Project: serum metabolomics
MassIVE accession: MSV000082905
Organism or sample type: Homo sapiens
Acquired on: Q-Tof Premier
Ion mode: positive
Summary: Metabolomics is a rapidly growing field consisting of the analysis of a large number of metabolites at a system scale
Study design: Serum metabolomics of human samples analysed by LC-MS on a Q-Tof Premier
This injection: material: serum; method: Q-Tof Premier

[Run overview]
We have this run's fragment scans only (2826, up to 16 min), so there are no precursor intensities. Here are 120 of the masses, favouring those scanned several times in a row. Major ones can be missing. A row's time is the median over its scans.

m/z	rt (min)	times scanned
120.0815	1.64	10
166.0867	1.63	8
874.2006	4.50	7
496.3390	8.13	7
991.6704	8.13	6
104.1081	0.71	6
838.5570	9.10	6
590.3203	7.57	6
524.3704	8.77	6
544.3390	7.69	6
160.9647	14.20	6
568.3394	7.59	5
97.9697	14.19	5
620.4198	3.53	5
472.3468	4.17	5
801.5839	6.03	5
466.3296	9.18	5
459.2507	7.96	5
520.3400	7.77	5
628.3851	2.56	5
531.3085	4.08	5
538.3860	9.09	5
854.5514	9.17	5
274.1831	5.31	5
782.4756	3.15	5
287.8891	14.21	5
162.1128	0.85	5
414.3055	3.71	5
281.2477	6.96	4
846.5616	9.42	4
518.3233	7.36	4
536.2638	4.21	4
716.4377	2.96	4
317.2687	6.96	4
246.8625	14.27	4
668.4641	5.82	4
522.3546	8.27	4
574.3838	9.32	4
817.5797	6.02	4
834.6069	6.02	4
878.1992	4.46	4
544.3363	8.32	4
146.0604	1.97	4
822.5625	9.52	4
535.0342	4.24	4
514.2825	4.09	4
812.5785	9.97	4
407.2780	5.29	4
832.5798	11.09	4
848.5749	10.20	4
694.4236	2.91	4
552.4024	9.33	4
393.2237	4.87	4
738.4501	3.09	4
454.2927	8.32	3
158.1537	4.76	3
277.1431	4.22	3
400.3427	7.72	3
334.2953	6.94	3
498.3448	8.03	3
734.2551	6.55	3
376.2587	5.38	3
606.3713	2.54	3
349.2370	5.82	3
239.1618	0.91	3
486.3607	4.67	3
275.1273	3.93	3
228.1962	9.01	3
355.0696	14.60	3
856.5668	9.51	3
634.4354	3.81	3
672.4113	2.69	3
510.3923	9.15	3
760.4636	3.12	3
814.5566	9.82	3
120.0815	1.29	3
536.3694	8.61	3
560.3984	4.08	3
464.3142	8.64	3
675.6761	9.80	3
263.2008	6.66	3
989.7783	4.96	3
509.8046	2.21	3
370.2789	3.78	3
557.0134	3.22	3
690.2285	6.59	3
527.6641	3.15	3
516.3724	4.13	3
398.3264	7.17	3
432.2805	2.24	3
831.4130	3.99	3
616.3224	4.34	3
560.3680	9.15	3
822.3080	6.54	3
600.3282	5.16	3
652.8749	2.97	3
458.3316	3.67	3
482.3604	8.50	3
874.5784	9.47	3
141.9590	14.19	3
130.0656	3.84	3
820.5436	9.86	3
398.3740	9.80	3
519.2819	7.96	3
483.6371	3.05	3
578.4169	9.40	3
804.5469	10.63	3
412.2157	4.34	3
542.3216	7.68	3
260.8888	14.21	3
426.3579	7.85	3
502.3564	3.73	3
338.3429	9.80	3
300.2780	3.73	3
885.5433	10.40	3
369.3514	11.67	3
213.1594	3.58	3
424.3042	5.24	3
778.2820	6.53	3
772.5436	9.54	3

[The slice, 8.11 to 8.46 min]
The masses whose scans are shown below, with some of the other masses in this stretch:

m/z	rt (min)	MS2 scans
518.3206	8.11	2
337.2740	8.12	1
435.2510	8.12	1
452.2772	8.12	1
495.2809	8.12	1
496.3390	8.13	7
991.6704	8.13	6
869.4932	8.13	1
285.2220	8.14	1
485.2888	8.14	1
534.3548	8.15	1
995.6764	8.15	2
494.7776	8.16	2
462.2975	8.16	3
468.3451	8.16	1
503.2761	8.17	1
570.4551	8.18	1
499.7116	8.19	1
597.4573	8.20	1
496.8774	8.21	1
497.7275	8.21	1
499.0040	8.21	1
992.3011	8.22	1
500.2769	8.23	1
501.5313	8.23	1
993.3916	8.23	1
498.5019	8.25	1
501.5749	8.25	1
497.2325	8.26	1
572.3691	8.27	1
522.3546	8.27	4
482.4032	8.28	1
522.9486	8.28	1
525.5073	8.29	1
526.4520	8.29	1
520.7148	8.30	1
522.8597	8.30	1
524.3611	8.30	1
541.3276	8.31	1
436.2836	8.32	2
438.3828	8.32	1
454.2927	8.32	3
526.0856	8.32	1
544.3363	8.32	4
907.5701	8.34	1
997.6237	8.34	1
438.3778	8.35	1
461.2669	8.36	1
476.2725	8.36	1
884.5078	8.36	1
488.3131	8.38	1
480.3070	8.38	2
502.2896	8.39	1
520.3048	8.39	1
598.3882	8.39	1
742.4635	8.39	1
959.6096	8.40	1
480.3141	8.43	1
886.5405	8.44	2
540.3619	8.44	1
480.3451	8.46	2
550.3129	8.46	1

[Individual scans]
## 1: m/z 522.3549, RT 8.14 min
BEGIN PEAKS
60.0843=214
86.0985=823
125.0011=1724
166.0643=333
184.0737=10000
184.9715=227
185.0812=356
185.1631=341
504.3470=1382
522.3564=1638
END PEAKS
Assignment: Composition C26H53NO7P+; not identified further. Estimated probability 1.00.
Peaks: 522.3564 C26H53NO7P+ precursor; 504.3470 C26H51NO6P+; 184.0737 C5H15NO4P+; 125.0011 C2H6O4P+

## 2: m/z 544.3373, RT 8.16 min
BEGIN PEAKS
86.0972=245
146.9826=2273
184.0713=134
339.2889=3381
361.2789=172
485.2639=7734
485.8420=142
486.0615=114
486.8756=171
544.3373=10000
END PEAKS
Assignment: C26H52NNaO7P+; most likely C26H52NO7P as [M+Na]+. No structure assigned. Estimated probability 0.98. Class: Glycerophospholipids.
Peaks: 544.3373 C26H52NNaO7P+ precursor; 485.2639 C23H43NaO7P+; 146.9826 C2H5NaO4P+

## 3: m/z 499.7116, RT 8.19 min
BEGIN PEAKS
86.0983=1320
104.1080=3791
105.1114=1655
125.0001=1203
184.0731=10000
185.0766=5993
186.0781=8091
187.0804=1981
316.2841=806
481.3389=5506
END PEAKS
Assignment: Low-mass fragments fit 104.1080 C5H14NO+. No formula scored well. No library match.

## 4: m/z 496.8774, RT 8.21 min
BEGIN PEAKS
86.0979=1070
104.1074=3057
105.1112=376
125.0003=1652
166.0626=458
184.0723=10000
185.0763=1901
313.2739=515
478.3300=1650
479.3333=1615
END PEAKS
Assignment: Low-mass fragments fit 104.1074 C5H14NO+, 86.0979 C5H12N+. No formula scored well. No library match.

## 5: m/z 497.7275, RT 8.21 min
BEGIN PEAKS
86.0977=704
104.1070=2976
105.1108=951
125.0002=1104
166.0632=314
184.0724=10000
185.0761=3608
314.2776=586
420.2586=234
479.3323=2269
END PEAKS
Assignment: Low-mass fragments fit 104.1070 C5H14NO+, 86.0977 C5H12N+. No formula scored well. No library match.

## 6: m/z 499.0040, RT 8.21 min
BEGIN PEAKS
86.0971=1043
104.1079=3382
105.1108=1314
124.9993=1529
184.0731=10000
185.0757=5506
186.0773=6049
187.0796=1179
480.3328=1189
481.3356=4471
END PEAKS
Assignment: Low-mass fragments fit 104.1079 C5H14NO+, 86.0971 C5H12N+. No formula scored well. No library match.

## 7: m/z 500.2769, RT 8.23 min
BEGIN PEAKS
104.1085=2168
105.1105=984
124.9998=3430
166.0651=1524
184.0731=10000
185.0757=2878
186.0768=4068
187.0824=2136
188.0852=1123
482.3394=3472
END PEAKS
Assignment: lysophosphatidylcholine; LPC 17:5; C25H42NO7P; [M+H]+.
Peaks: 186.0768 C8H12NO4+; 184.0731 C5H15NO4P+; 166.0651 C12H8N+; 124.9998 C2H6O4P+; 104.1085 C5H14NO+

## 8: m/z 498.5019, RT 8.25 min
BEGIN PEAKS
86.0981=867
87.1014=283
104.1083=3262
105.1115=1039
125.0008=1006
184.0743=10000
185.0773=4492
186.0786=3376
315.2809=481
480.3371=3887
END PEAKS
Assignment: Low-mass fragments fit 104.1083 C5H14NO+, 86.0981 C5H12N+. No formula scored well. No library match.

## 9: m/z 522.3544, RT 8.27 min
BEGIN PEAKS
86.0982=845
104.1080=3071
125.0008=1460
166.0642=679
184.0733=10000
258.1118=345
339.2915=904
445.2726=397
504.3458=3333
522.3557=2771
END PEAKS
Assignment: Appears at about the same time as scan 2, and together they fit one molecule, C26H52NO7P, as [M+Na]+ there and [M+H]+ here. [M+H]+ of LPC 18:1, C26H52NO7P (rule-based lipid annotation).
Peaks: 522.3557 C26H53NO7P+ precursor; 504.3458 C26H51NO6P+; 339.2915 C21H39O3+; 184.0733 C5H15NO4P+; 166.0642 C5H13NO3P+; 125.0008 C2H6O4P+; 104.1080 C5H14NO+; 86.0982 C5H12N+

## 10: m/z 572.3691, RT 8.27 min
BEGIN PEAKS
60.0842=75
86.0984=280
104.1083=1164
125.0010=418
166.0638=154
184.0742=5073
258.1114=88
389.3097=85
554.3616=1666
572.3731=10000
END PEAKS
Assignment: [M+H]+ of LPC 22:4, C30H54NO7P (rule-based lipid annotation).
Peaks: 572.3731 C30H55NO7P+ precursor; 554.3616 C30H53NO6P+; 184.0742 C5H15NO4P+; 125.0010 C2H6O4P+; 104.1083 C5H14NO+

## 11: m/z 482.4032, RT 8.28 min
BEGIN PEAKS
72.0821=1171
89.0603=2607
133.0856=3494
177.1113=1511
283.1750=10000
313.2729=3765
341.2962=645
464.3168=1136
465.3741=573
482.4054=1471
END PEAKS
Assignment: Low-mass fragments fit 89.0603 C4H9O2+, 72.0821 C4H10N+. No formula scored well. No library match.

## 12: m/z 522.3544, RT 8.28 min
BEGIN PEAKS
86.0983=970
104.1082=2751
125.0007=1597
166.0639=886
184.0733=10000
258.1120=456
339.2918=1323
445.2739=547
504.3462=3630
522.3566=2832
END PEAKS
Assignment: Comes out with scan 2, and the two masses fit one molecule, C26H52NO7P, as [M+Na]+ there and [M+H]+ here. Lipid: LPC 18:1 (C26H52NO7P, [M+H]+). The chain is known only by its carbons and double bonds.
Peaks: 522.3566 C26H53NO7P+ precursor; 504.3462 C26H51NO6P+; 445.2739 C23H42O6P+; 339.2918 C21H39O3+; 184.0733 C5H15NO4P+; 166.0639 C5H13NO3P+; 125.0007 C2H6O4P+; 104.1082 C5H14NO+

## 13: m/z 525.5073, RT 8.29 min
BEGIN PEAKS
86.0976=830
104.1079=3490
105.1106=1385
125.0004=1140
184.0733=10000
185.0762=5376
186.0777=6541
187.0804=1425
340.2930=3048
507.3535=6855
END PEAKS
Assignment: Low-mass fragments fit 104.1079 C5H14NO+, 86.0976 C5H12N+. No formula scored well. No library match.

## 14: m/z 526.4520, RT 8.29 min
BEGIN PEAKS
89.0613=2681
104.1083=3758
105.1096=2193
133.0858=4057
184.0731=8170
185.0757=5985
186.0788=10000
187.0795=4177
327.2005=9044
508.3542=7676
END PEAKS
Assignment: Low-mass fragments fit 104.1083 C5H14NO+, 89.0613 C4H9O2+. No formula scored well. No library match.

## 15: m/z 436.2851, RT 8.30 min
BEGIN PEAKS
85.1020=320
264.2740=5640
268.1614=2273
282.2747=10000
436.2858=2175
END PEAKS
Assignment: Best ion formula, uncertain: C21H43NO6P+. Another ion of the same compound would help confirm this.

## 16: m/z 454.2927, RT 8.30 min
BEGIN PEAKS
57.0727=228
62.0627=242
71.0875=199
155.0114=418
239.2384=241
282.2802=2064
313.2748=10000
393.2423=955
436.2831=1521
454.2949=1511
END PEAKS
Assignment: Lipid: LPE 16:0 (C21H44NO7P, [M+H]+).
Peaks: 454.2949 C21H45NO7P+ precursor; 436.2831 C21H43NO6P+; 393.2423 C19H38O6P+; 313.2748 C19H37O3+; 282.2802 C18H36NO+; 155.0114 C3H8O5P+

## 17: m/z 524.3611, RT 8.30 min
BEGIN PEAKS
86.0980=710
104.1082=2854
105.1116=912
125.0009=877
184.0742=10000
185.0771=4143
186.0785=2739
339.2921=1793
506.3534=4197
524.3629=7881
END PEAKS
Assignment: Composition C26H53NO7P+; not identified further. Estimated probability 0.96. Class: Glycerophospholipids. The selected precursor is its M+2 isotope peak.

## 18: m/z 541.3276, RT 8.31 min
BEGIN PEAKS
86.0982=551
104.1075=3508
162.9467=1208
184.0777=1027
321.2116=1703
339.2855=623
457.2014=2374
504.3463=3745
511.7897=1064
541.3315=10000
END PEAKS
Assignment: Low-mass fragments fit 104.1075 C5H14NO+, 86.0982 C5H12N+. No formula scored well. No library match.

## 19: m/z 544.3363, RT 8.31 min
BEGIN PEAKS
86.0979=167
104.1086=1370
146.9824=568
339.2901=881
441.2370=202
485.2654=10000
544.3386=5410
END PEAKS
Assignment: Comes out with scan 9, and together they fit one molecule, C26H52NO7P, as [M+H]+ there and [M+Na]+ here. A weak lead: LPC 18:1, C26H52NO7P, [M+Na]+. Another ion of the same compound would help confirm this. Estimated probability 0.51.
Peaks: 544.3386 C26H52NNaO7P+ precursor; 485.2654 C23H43NaO7P+; 146.9824 C2H5NaO4P+; 104.1086 C5H14NO+

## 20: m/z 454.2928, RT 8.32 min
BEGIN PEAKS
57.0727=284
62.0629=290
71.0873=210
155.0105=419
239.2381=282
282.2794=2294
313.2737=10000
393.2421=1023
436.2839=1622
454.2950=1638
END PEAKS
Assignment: Lipid: LPE 16:0 (C21H44NO7P, [M+H]+). Branching and the place of the chain on the backbone are not determined.
Peaks: 454.2950 C21H45NO7P+ precursor; 436.2839 C21H43NO6P+; 393.2421 C19H38O6P+; 313.2737 C19H37O3+; 282.2794 C18H36NO+; 155.0105 C3H8O5P+

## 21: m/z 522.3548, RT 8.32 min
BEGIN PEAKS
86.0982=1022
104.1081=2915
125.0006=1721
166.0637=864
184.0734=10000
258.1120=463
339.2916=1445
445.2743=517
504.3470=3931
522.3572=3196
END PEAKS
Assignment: Appears at about the same time as scan 2, and the two masses fit one molecule, C26H52NO7P, as [M+Na]+ there and [M+H]+ here. LPC 18:1, C26H52NO7P, [M+H]+; lysophosphatidylcholine by its class-specific fragments.
Peaks: 522.3572 C26H53NO7P+ precursor; 504.3470 C26H51NO6P+; 445.2743 C23H42O6P+; 339.2916 C21H39O3+; 184.0734 C5H15NO4P+; 166.0637 C5H13NO3P+; 125.0006 C2H6O4P+; 104.1081 C5H14NO+

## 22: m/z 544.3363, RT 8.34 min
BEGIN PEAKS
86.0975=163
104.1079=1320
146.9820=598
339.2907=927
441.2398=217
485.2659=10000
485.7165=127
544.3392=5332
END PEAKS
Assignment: Appears at about the same time as scan 9, and together they fit one molecule, C26H52NO7P, as [M+H]+ there and [M+Na]+ here. A weak lead: LPC 18:1, C26H52NO7P, [M+Na]+. Another ion of the same compound would help confirm this. Estimated probability 0.51.
Peaks: 544.3392 C26H52NNaO7P+ precursor; 485.2659 C23H43NaO7P+; 146.9820 C2H5NaO4P+; 104.1079 C5H14NO+

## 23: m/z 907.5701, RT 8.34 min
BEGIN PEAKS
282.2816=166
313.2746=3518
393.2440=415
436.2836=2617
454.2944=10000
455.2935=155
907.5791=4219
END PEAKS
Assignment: Composition C42H89N2O14P2+; not identified further. Estimated probability 1.00.
Peaks: 907.5791 C42H89N2O14P2+ precursor; 313.2746 C19H37O3+

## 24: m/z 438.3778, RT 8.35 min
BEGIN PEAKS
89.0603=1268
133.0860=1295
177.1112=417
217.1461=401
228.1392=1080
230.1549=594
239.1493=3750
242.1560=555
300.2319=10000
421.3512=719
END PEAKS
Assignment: Best ion formula, uncertain: C23H52NO6+. This spectrum alone may not be enough to confirm it. Some main peaks are unassigned, so the spectrum may be mixed.

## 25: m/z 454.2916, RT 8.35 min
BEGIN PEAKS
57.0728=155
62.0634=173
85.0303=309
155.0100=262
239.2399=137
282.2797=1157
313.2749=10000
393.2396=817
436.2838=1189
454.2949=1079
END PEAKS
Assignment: [M+H]+ of LPE 16:0, C21H44NO7P (rule-based lipid annotation).
Peaks: 454.2949 C21H45NO7P+ precursor; 436.2838 C21H43NO6P+; 393.2396 C19H38O6P+; 313.2749 C19H37O3+; 282.2797 C18H36NO+

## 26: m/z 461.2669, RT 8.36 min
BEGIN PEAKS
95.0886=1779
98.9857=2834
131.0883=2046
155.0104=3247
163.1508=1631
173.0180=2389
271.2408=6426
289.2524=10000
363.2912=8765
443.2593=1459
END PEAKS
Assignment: C23H42O7P+; most likely C23H41O7P as [M+H]+. No structure assigned. Estimated probability 0.95. Class: Glycerophospholipids.
Peaks: 443.2593 C23H40O6P+; 363.2912 C23H39O3+; 289.2524 C20H33O+; 271.2408 C20H31+; 155.0104 C3H8O5P+; 98.9857 H4O4P+

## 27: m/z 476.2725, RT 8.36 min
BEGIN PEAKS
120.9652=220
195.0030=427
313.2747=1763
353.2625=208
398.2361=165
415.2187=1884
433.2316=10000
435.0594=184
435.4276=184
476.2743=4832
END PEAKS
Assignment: Appears at about the same time as scan 16, and together they fit one molecule, C21H44NO7P, as [M+H]+ there and [M+Na]+ here. C21H44NO7P, seen as [M+Na]+: LPE 16:0. Compound class: lysophosphatidylethanolamine.
Peaks: 476.2743 C21H44NNaO7P+ precursor; 433.2316 C19H39NaO7P+; 313.2747 C19H37O3+; 195.0030 C3H9NaO6P+

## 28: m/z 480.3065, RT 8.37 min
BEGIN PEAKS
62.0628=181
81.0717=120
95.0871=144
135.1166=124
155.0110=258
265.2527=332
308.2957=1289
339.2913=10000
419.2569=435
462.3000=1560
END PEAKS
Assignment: Lipid: LPE 18:1 (C23H46NO7P, [M+H]+). Double-bond position and branching are not determined.
Peaks: 462.3000 C23H45NO6P+; 419.2569 C21H40O6P+; 339.2913 C21H39O3+; 308.2957 C20H38NO+

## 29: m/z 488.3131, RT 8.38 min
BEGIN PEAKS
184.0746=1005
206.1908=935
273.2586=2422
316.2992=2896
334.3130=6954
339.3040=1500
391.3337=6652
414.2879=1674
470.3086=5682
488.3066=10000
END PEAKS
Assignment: Tentative formulas, best first: C25H47NO6P+, score 0.46. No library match.

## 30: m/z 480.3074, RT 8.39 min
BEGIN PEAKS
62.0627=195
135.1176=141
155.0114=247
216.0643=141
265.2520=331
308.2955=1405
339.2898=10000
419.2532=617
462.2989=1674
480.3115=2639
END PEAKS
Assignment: Lipid: LPE 18:1 (C23H46NO7P, [M+H]+). Double-bond position and branching are not determined.
Peaks: 480.3115 C23H47NO7P+ precursor; 462.2989 C23H45NO6P+; 339.2898 C21H39O3+; 308.2955 C20H38NO+

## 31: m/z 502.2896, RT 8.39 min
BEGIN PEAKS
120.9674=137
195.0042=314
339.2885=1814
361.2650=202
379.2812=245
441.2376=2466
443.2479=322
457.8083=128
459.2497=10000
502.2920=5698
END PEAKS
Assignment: Comes out with scan 28, and the two masses fit one molecule, C23H46NO7P, as [M+H]+ there and [M+Na]+ here. C23H46NO7P, seen as [M+Na]+: LPE 18:1. Compound class: lysophosphatidylethanolamine.
Peaks: 502.2920 C23H46NNaO7P+ precursor; 459.2497 C21H41NaO7P+; 441.2376 C21H39NaO6P+; 379.2812 C21H40NaO4+; 195.0042 C3H9NaO6P+

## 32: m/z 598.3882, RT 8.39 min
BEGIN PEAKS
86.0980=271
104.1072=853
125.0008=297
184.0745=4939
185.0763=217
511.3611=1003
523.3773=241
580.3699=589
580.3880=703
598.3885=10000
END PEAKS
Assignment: LPC 24:5, C32H56NO7P, [M+H]+; lysophosphatidylcholine by its class-specific fragments. Double-bond position and branching are not determined.
Peaks: 598.3885 C32H57NO7P+ precursor; 184.0745 C5H15NO4P+; 125.0008 C2H6O4P+; 104.1072 C5H14NO+; 86.0980 C5H12N+

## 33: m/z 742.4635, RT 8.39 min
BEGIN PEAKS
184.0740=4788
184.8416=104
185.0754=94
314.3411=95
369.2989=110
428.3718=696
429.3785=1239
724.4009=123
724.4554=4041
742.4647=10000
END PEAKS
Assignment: Mass differences fit H2O to 724.4554. Tentative formulas, best first: C39H69NO10P+, score 0.73. The first would be C39H68NO10P as [M+H]+. If C39H69NO10P+: assigned ions: 724.4554 C39H67NO9P+, 428.3718 C25H50NO4+, 184.0740 C5H15NO4P+. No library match.

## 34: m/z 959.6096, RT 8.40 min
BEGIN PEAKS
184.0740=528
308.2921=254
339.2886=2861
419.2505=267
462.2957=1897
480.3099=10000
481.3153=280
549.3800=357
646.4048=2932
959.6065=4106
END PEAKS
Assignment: Appears at about the same time as scan 28, and together they fit one molecule, C23H46NO7P, as [M+H]+ there and [2M+H]+ here. The ion is then C46H93N2O14P2+.
Peaks: 959.6065 C46H93N2O14P2+ precursor; 339.2886 C21H39O3+; 184.0740 C5H15NO4P+

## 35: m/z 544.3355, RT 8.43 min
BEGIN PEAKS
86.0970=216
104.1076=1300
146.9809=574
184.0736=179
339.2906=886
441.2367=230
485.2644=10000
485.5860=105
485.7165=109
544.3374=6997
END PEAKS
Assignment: Comes out with scan 9, and together they fit one molecule, C26H52NO7P, as [M+H]+ there and [M+Na]+ here. So this ion is probably C26H52NNaO7P+.
Peaks: 544.3374 C26H52NNaO7P+ precursor; 485.2644 C23H43NaO7P+; 104.1076 C5H14NO+

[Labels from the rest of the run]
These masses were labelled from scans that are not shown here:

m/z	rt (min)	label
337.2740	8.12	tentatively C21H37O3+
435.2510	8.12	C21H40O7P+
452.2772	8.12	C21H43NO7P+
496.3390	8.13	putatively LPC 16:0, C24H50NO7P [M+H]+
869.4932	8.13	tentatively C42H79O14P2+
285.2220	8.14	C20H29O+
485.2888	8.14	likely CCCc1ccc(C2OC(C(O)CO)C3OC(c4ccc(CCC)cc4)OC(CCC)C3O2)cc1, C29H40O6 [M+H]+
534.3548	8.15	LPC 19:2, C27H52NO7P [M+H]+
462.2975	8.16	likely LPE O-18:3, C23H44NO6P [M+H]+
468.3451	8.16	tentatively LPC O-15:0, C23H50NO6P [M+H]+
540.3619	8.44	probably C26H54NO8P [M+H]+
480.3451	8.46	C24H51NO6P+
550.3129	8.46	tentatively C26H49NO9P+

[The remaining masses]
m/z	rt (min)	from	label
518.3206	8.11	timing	probably [M+Na]+ of the molecule that gives 496.3390 (putatively LPC 16:0)
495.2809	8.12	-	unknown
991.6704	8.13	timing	probably [2M+H]+ of the molecule that gives 496.3390 (putatively LPC 16:0)
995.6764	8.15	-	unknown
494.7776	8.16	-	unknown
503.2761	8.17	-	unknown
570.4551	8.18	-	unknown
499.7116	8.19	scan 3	unknown
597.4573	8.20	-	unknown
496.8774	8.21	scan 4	unknown
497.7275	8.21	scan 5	unknown
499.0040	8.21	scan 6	unknown
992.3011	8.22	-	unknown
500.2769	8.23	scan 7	LPC 17:5, C25H42NO7P [M+H]+
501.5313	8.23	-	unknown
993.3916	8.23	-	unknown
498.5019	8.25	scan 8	unknown
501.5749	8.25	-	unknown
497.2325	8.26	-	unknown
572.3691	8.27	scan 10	LPC 22:4, C30H54NO7P [M+H]+
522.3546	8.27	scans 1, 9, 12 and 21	LPC 18:1, C26H52NO7P [M+H]+
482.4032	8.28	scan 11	unknown
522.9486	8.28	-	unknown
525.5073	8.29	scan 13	unknown
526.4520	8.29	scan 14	unknown
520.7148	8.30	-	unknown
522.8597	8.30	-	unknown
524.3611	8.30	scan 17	perhaps an isotope peak of C26H53NO7P+
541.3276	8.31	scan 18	unknown
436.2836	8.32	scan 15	tentatively C21H43NO6P+
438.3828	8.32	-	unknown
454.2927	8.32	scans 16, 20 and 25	LPE 16:0, C21H44NO7P [M+H]+
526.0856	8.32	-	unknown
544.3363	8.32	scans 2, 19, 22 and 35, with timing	probably [M+Na]+ of the molecule that gives 522.3546 (LPC 18:1)
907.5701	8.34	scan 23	C42H89N2O14P2+
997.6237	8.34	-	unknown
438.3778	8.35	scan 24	tentatively C23H52NO6+ (the spectrum may be mixed)
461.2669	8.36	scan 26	probably C23H41O7P [M+H]+
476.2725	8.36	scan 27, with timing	probably [M+Na]+ of the molecule that gives 454.2927 (LPE 16:0)
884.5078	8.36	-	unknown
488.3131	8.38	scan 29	unknown
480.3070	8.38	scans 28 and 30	LPE 18:1, C23H46NO7P [M+H]+
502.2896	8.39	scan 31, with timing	probably [M+Na]+ of the molecule that gives 480.3070 (LPE 18:1)
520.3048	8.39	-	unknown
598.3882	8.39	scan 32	LPC 24:5, C32H56NO7P [M+H]+
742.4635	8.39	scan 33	unknown
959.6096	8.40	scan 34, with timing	probably [2M+H]+ of the molecule that gives 480.3070 (LPE 18:1)
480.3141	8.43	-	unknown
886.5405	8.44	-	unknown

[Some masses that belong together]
- At 8.13 min, 3 masses probably come from one molecule, putatively LPC 16:0 (C24H50NO7P): 496.3390 [M+H]+, 518.3206 [M+Na]+ and 991.6704 [2M+H]+.
- At 8.27 min, 2 masses probably come from one molecule, LPC 18:1 (C26H52NO7P): 522.3546 [M+H]+ and 544.3363 [M+Na]+.
- At 8.32 min, 2 masses probably come from one molecule, LPE 16:0 (C21H44NO7P): 454.2927 [M+H]+ and 476.2725 [M+Na]+.
- At 8.38 min, 3 masses probably come from one molecule, LPE 18:1 (C23H46NO7P): 480.3070 [M+H]+, 502.2896 [M+Na]+ and 959.6096 [2M+H]+.